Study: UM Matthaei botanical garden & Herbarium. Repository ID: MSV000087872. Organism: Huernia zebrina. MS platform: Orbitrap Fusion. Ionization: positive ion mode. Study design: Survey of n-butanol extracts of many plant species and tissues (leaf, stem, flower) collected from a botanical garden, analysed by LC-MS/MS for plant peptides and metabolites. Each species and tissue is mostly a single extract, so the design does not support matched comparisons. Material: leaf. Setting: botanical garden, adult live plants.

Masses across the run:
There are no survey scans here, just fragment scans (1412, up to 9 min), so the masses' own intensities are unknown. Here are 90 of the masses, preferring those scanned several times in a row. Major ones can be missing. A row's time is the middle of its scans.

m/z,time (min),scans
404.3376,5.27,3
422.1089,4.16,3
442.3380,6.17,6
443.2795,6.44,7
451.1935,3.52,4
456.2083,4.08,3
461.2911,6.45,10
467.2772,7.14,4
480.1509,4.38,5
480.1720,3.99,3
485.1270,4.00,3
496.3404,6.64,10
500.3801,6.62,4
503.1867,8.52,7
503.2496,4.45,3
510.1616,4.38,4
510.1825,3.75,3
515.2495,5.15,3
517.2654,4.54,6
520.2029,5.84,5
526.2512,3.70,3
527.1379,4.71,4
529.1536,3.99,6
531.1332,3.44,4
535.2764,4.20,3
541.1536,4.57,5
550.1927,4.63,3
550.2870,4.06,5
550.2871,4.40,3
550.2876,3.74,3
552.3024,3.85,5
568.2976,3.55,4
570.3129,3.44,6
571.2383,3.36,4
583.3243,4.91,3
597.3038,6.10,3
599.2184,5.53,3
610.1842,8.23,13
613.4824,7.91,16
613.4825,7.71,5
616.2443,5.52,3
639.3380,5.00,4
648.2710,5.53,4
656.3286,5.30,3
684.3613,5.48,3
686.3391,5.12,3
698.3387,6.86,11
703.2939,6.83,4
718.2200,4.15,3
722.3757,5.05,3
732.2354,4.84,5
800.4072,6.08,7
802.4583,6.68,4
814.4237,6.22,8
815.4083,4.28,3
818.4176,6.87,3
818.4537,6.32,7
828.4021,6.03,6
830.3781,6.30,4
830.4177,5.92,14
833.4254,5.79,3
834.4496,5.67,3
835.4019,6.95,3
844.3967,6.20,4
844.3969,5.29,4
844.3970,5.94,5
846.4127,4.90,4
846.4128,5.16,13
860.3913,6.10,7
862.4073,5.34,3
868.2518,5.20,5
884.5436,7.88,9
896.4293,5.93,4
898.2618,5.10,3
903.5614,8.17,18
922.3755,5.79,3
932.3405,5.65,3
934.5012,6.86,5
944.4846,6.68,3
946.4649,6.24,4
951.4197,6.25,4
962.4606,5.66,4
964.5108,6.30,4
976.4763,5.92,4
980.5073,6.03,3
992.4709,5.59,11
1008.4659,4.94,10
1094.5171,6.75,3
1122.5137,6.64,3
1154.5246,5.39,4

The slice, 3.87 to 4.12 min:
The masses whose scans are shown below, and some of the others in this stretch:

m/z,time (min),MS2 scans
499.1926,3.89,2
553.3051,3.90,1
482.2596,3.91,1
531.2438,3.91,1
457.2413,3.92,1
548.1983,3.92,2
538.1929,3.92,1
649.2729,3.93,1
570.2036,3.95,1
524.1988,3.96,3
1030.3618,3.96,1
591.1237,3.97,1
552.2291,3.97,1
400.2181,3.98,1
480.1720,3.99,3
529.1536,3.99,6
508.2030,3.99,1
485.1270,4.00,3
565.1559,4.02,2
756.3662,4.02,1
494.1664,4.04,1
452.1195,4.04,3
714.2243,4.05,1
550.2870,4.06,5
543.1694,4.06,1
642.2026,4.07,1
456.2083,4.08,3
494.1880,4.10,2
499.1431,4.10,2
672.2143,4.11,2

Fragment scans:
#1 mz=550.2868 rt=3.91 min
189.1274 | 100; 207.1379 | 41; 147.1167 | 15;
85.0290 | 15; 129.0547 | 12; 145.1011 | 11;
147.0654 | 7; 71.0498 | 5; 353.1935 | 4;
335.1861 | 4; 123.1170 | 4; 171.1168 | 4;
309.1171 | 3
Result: C25H44NO12+; most likely C25H40O12 as [M+NH4]+. No structure assigned. Estimated probability 0.95.
Assigned peaks:
207.1379 C13H19O2+
189.1274 C13H17O+
147.1167 C11H15+
147.0654 C6H11O4+
145.1011 C11H13+
129.0547 C6H9O3+
85.0290 C4H5O2+
71.0498 C4H7O+

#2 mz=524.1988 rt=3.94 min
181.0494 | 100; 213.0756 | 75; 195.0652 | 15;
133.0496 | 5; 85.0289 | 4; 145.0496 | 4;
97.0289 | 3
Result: Level 3: related to the [M+NH4]+ ion of Primeverin, COC(=O)c1ccc(OC)cc1OC1OC(COC2OCC(O)C(O)C2O)C(O)C(O)C1O, with +CH2O (+30.0106 Da). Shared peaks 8, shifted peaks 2. Formula C21H30O14, [M+NH4]+. The scaffold is a hypothesis.
Assigned peaks:
213.0756 C10H13O5+
181.0494 C9H9O4+
133.0496 C5H9O4+
97.0289 C5H5O2+
85.0289 C4H5O2+

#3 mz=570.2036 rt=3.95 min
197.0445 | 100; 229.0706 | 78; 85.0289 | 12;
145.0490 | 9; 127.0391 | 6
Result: Ion formula probably C22H36NO16+. Estimated probability 0.83.
Assigned peaks:
229.0706 C10H13O6+
197.0445 C9H9O5+
85.0289 C4H5O2+

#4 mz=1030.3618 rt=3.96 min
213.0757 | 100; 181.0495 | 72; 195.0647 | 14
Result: Elutes with scan 2, and together they fit one molecule, C21H30O14, as [M+NH4]+ there and [2M+NH4]+ here. The ion is then C42H64NO28+.
Assigned peaks:
213.0757 C10H13O5+
195.0647 C10H11O4+
181.0495 C9H9O4+

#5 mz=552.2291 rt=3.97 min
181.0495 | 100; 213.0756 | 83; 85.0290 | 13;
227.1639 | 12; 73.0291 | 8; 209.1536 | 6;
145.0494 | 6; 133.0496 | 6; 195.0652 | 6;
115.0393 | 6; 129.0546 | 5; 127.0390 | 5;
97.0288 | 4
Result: Ion formula probably C23H38NO14+. Estimated probability 0.52.
Candidates for C23H34O14 [M+NH4]+, with the chance of each:
Eryciboside g, COc1cc(C(=O)OCC2(O)COC(OCC3OC(OC(C)C)C(O)C(O)C3O)C2O)cc(OC)c1O 0.17
not listed 0.83
Assigned peaks:
227.1639 C13H23O3+
213.0756 C10H13O5+
209.1536 C13H21O2+
195.0652 C10H11O4+
181.0495 C9H9O4+
133.0496 C5H9O4+
129.0546 C6H9O3+
115.0393 C5H7O3+
97.0288 C5H5O2+
85.0290 C4H5O2+
73.0291 C3H5O2+

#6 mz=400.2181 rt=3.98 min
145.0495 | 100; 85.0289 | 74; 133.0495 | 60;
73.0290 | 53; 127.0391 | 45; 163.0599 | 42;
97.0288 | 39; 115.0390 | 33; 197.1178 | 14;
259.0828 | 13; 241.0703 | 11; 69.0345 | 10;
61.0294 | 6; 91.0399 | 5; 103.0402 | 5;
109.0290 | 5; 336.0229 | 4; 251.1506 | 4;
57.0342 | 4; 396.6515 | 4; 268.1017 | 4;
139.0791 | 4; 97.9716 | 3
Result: C16H34NO10+; most likely C16H30O10 as [M+NH4]+. No structure assigned. Estimated probability 0.99. Likely class: Fatty Acyls.
Candidates for C16H30O10 [M+NH4]+, with the chance of each:
CC(C)CCOC1OC(COC2OCC(O)C(O)C2O)C(O)C(O)C1O 0.10
CCCCCOC1OC(COC2OCC(O)C(O)C2O)C(O)C(O)C1O (in silico) 0.08
not listed 0.82
Assigned peaks:
197.1178 C11H17O3+
163.0599 C6H11O5+
133.0495 C5H9O4+
115.0390 C5H7O3+
109.0290 C6H5O2+
97.0288 C5H5O2+
91.0399 C3H7O3+
85.0289 C4H5O2+
73.0290 C3H5O2+
69.0345 C4H5O+
61.0294 C2H5O2+
57.0342 C3H5O+

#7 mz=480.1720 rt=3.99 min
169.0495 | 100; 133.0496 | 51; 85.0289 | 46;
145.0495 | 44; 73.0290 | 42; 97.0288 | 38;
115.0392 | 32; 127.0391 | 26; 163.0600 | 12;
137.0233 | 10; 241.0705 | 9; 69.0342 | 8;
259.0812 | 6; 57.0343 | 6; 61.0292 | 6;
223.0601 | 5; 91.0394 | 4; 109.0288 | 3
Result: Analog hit: Gaultherin | COC(=O)c1ccccc1OC1OC(COC2OCC(O)C(O)C2O)C(O)C(O)C1O | [M+NH4]+ | delta +15.9949 | +O. (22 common, 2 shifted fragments) That gives C19H26O13 ([M+NH4]+). Likely change: an extra oxygen (hydroxylated or oxidized form).
Assigned peaks:
259.0812 C11H15O7+
241.0705 C11H13O6+
223.0601 C11H11O5+
169.0495 C8H9O4+
163.0600 C6H11O5+
137.0233 C7H5O3+
133.0496 C5H9O4+
115.0392 C5H7O3+
109.0288 C6H5O2+
97.0288 C5H5O2+
91.0394 C3H7O3+
85.0289 C4H5O2+
73.0290 C3H5O2+
69.0342 C4H5O+
61.0292 C2H5O2+
57.0343 C3H5O+

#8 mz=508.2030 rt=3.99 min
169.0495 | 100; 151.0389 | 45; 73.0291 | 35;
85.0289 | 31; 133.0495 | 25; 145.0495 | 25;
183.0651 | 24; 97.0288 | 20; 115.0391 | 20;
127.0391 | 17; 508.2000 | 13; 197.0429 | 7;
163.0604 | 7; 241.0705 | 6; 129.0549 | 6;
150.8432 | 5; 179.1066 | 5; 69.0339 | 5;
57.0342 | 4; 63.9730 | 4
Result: C21H34NO13+; most likely C21H30O13 as [M+NH4]+. No structure assigned. Estimated probability 0.99.
Candidates for C21H30O13 [M+NH4]+, with the chance of each:
CCOC(=O)c1ccc(OC)cc1OC1OC(COC2OCC(O)C(O)C2O)C(O)C(O)C1O (in silico) 0.08
COC(=O)c1c(C)cc(OC)cc1OC1OC(COC2OCC(O)C(O)C2O)C(O)C(O)C1O 0.03
not listed 0.89
Assigned peaks:
508.2000 precursor
241.0705 C11H13O6+
183.0651 C9H11O4+
179.1066 C11H15O2+
169.0495 C8H9O4+
163.0604 C6H11O5+
151.0389 C8H7O3+
133.0495 C5H9O4+
129.0549 C6H9O3+
115.0391 C5H7O3+
97.0288 C5H5O2+
85.0289 C4H5O2+
73.0291 C3H5O2+
69.0339 C4H5O+
57.0342 C3H5O+

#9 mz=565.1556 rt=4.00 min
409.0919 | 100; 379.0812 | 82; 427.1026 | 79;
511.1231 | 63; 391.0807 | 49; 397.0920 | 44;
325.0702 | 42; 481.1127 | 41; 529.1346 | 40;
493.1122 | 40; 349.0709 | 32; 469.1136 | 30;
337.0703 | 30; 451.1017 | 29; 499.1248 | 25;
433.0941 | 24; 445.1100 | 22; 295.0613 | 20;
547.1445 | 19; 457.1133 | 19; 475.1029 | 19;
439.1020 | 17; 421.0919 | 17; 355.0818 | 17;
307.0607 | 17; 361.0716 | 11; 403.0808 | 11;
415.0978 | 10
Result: Composition C26H29O14+; not identified further. Estimated probability 1.00. Likely class: Flavonoids.
Assigned peaks:
547.1445 C26H27O13+ (H2O lost)
529.1346 C26H25O12+ (2 H2O lost)
511.1231 C26H23O11+ (3 H2O lost)
499.1248 C25H23O11+
493.1122 C26H21O10+
481.1127 C25H21O10+
475.1029 C26H19O9+
469.1136 C24H21O10+
457.1133 C23H21O10+ (C3H8O4 lost)
451.1017 C24H19O9+
439.1020 C23H19O9+
433.0941 C24H17O8+
427.1026 C22H19O9+ (C4H10O5 lost)
421.0919 C23H17O8+
403.0808 C23H15O7+
397.0920 C21H17O8+ (C5H12O6 lost)
355.0818 C19H15O7+
337.0703 C19H13O6+
325.0702 C18H13O6+
307.0607 C18H11O5+
295.0613 C17H11O5+

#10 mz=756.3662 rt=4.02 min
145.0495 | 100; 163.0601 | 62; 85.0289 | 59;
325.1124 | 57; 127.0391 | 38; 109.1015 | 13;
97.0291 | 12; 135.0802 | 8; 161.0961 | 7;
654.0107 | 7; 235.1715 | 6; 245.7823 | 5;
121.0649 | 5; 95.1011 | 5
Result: By mass alone: 121.0649 C8H9O+, 109.1015 C8H13+, 97.0291 C5H5O2+, 85.0289 C4H5O2+.

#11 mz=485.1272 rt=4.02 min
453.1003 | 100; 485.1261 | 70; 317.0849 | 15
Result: Comes out with scan 7, and the two masses fit one molecule, C19H26O13, as [M+NH4]+ there and [M+Na]+ here. So this ion is probably C19H26NaO13+.
Assigned peaks:
485.1261 precursor
453.1003 C18H22NaO12+ (CH4O lost)
317.0849 C11H18NaO9+ (C8H8O4 lost)

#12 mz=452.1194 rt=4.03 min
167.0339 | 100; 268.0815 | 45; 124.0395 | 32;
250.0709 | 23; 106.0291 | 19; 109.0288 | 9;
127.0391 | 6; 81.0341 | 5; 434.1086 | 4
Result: Ion formula probably C20H22NO11+. Estimated probability 0.51.
Assigned peaks:
434.1086 C20H20NO10+ (H2O lost)
268.0815 C12H14NO6+ (C8H8O5 lost)
250.0709 C12H12NO5+
167.0339 C8H7O4+
124.0395 C6H6NO2+
109.0288 C6H5O2+
106.0291 C6H4NO+
81.0341 C5H5O+

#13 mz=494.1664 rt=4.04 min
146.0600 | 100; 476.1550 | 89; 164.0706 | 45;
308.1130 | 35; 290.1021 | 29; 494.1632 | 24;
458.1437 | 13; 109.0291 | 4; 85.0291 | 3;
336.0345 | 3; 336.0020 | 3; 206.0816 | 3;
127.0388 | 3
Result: C23H28NO11+; most likely C23H27NO11 as [M+H]+. No structure assigned. Estimated probability 0.84.
Assigned peaks:
494.1632 precursor
476.1550 C23H26NO10+ (H2O lost)
458.1437 C23H24NO9+ (2 H2O lost)
308.1130 C15H18NO6+ (C8H10O5 lost)
290.1021 C15H16NO5+
164.0706 C9H10NO2+
146.0600 C9H8NO+
109.0291 C6H5O2+

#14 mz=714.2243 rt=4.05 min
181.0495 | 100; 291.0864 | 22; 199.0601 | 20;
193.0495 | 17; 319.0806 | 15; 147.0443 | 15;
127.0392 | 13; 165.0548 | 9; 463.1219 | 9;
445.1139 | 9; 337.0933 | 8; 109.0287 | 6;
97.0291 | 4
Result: Composition C31H40NO18+; not identified further. Estimated probability 0.91. Likely class: Tannins.
Assigned peaks:
463.1219 C22H23O11+
445.1139 C22H21O10+
337.0933 C16H17O8+
319.0806 C16H15O7+
291.0864 C15H15O6+
199.0601 C9H11O5+
193.0495 C10H9O4+
181.0495 C9H9O4+
165.0548 C9H9O3+
147.0443 C9H7O2+
109.0287 C6H5O2+
97.0291 C5H5O2+

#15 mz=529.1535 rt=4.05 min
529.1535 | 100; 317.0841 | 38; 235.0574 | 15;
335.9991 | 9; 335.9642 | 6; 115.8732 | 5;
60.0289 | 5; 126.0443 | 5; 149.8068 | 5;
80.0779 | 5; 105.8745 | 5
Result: Comes out with scan 2, and the two masses fit one molecule, C21H30O14, as [M+NH4]+ there and [M+Na]+ here. The ion is then C21H30NaO14+.
Candidates for C21H30O14 [M+Na]+, with the chance of each:
COC(=O)c1cc(OC)c(OC2OC(CO)C(O)C(O)C2OC2OCC(O)(CO)C2O)c(OC)c1 0.11
not listed 0.89
Assigned peaks:
529.1535 precursor
317.0841 C11H18NaO9+
235.0574 C10H12NaO5+

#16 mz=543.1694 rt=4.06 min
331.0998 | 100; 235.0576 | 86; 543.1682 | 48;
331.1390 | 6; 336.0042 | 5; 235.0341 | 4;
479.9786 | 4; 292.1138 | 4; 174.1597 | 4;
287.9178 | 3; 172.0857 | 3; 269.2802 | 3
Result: Ion formula probably C22H32NaO14+. Estimated probability 0.87.
Assigned peaks:
543.1682 precursor
331.1390 C15H23O8+
331.0998 C12H20NaO9+
235.0576 C10H12NaO5+

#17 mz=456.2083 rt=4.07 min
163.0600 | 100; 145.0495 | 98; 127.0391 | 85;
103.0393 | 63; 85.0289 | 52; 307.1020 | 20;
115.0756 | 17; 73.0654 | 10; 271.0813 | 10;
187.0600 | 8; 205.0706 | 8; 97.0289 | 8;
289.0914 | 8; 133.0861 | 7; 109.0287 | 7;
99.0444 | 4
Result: C18H34NO12+; most likely C18H30O12 as [M+NH4]+. No structure assigned. Estimated probability 0.98.
Assigned peaks:
307.1020 C12H19O9+ (C6H15NO3 lost)
205.0706 C8H13O6+
187.0600 C8H11O5+
163.0600 C6H11O5+
133.0861 C6H13O3+
115.0756 C6H11O2+
109.0287 C6H5O2+
103.0393 C4H7O3+
97.0289 C5H5O2+
85.0289 C4H5O2+
73.0654 C4H9O+

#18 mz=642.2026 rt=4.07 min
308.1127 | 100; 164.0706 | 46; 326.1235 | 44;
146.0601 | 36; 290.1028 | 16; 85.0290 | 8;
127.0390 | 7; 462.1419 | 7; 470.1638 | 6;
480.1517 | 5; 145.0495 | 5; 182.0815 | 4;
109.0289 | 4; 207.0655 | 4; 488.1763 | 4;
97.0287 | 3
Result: Ion formula probably C28H36NO16+. Estimated probability 0.64.
Assigned peaks:
480.1517 C22H26NO11+ (C6H10O5 lost)
462.1419 C22H24NO10+ (C6H12O6 lost)
326.1235 C15H20NO7+
308.1127 C15H18NO6+
290.1028 C15H16NO5+
207.0655 C11H11O4+
182.0815 C9H12NO3+
164.0706 C9H10NO2+
109.0289 C6H5O2+
85.0290 C4H5O2+

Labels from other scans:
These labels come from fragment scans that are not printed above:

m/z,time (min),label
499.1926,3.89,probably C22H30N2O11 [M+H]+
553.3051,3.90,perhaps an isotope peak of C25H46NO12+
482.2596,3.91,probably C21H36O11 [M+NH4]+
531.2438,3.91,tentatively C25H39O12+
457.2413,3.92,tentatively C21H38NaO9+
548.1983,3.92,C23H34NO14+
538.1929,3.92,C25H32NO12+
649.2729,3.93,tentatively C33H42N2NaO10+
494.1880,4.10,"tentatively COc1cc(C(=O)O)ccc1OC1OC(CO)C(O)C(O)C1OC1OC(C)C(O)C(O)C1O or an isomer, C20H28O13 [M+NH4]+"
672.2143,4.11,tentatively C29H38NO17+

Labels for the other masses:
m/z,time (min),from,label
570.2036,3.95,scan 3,tentatively C22H36NO16+
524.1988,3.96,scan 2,probably C21H30O14 [M+NH4]+
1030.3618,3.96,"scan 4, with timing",probably [2M+NH4]+ of the molecule that gives 524.1988 (C21H30O14)
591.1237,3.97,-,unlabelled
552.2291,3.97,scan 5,tentatively C23H38NO14+
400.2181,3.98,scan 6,probably C16H30O10 [M+NH4]+
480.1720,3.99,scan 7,probably C19H26O13 [M+NH4]+
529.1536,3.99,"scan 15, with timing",probably [M+Na]+ of the molecule that gives 524.1988 (C21H30O14)
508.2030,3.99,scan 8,probably C21H30O13 [M+NH4]+
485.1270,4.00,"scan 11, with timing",probably [M+Na]+ of the molecule that gives 480.1720 (C19H26O13)
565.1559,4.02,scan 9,C26H29O14+
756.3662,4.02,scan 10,unlabelled
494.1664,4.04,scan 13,probably C23H27NO11 [M+H]+
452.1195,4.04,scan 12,tentatively C20H22NO11+
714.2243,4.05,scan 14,C31H40NO18+
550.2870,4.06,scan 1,probably C25H40O12 [M+NH4]+
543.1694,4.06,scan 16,tentatively C22H32NaO14+
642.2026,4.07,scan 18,tentatively C28H36NO16+
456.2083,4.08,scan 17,probably C18H30O12 [M+NH4]+
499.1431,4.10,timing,probably [M+Na]+ of the molecule that gives 494.1880 (C20H28O13)

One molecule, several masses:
- At 3.96 min, 3 masses probably come from one molecule, C21H30O14: 524.1988 [M+NH4]+, 529.1536 [M+Na]+ and 1030.3618 [2M+NH4]+.
- At 3.99 min, 2 masses probably come from one molecule, C19H26O13: 480.1720 [M+NH4]+ and 485.1270 [M+Na]+.
- At 4.10 min, 2 masses probably come from one molecule, tentatively COc1cc(C(=O)O)ccc1OC1OC(CO)C(O)C(O)C1OC1OC(C)C(O)C(O)C1O or an isomer (C20H28O13): 494.1880 [M+NH4]+ and 499.1431 [M+Na]+.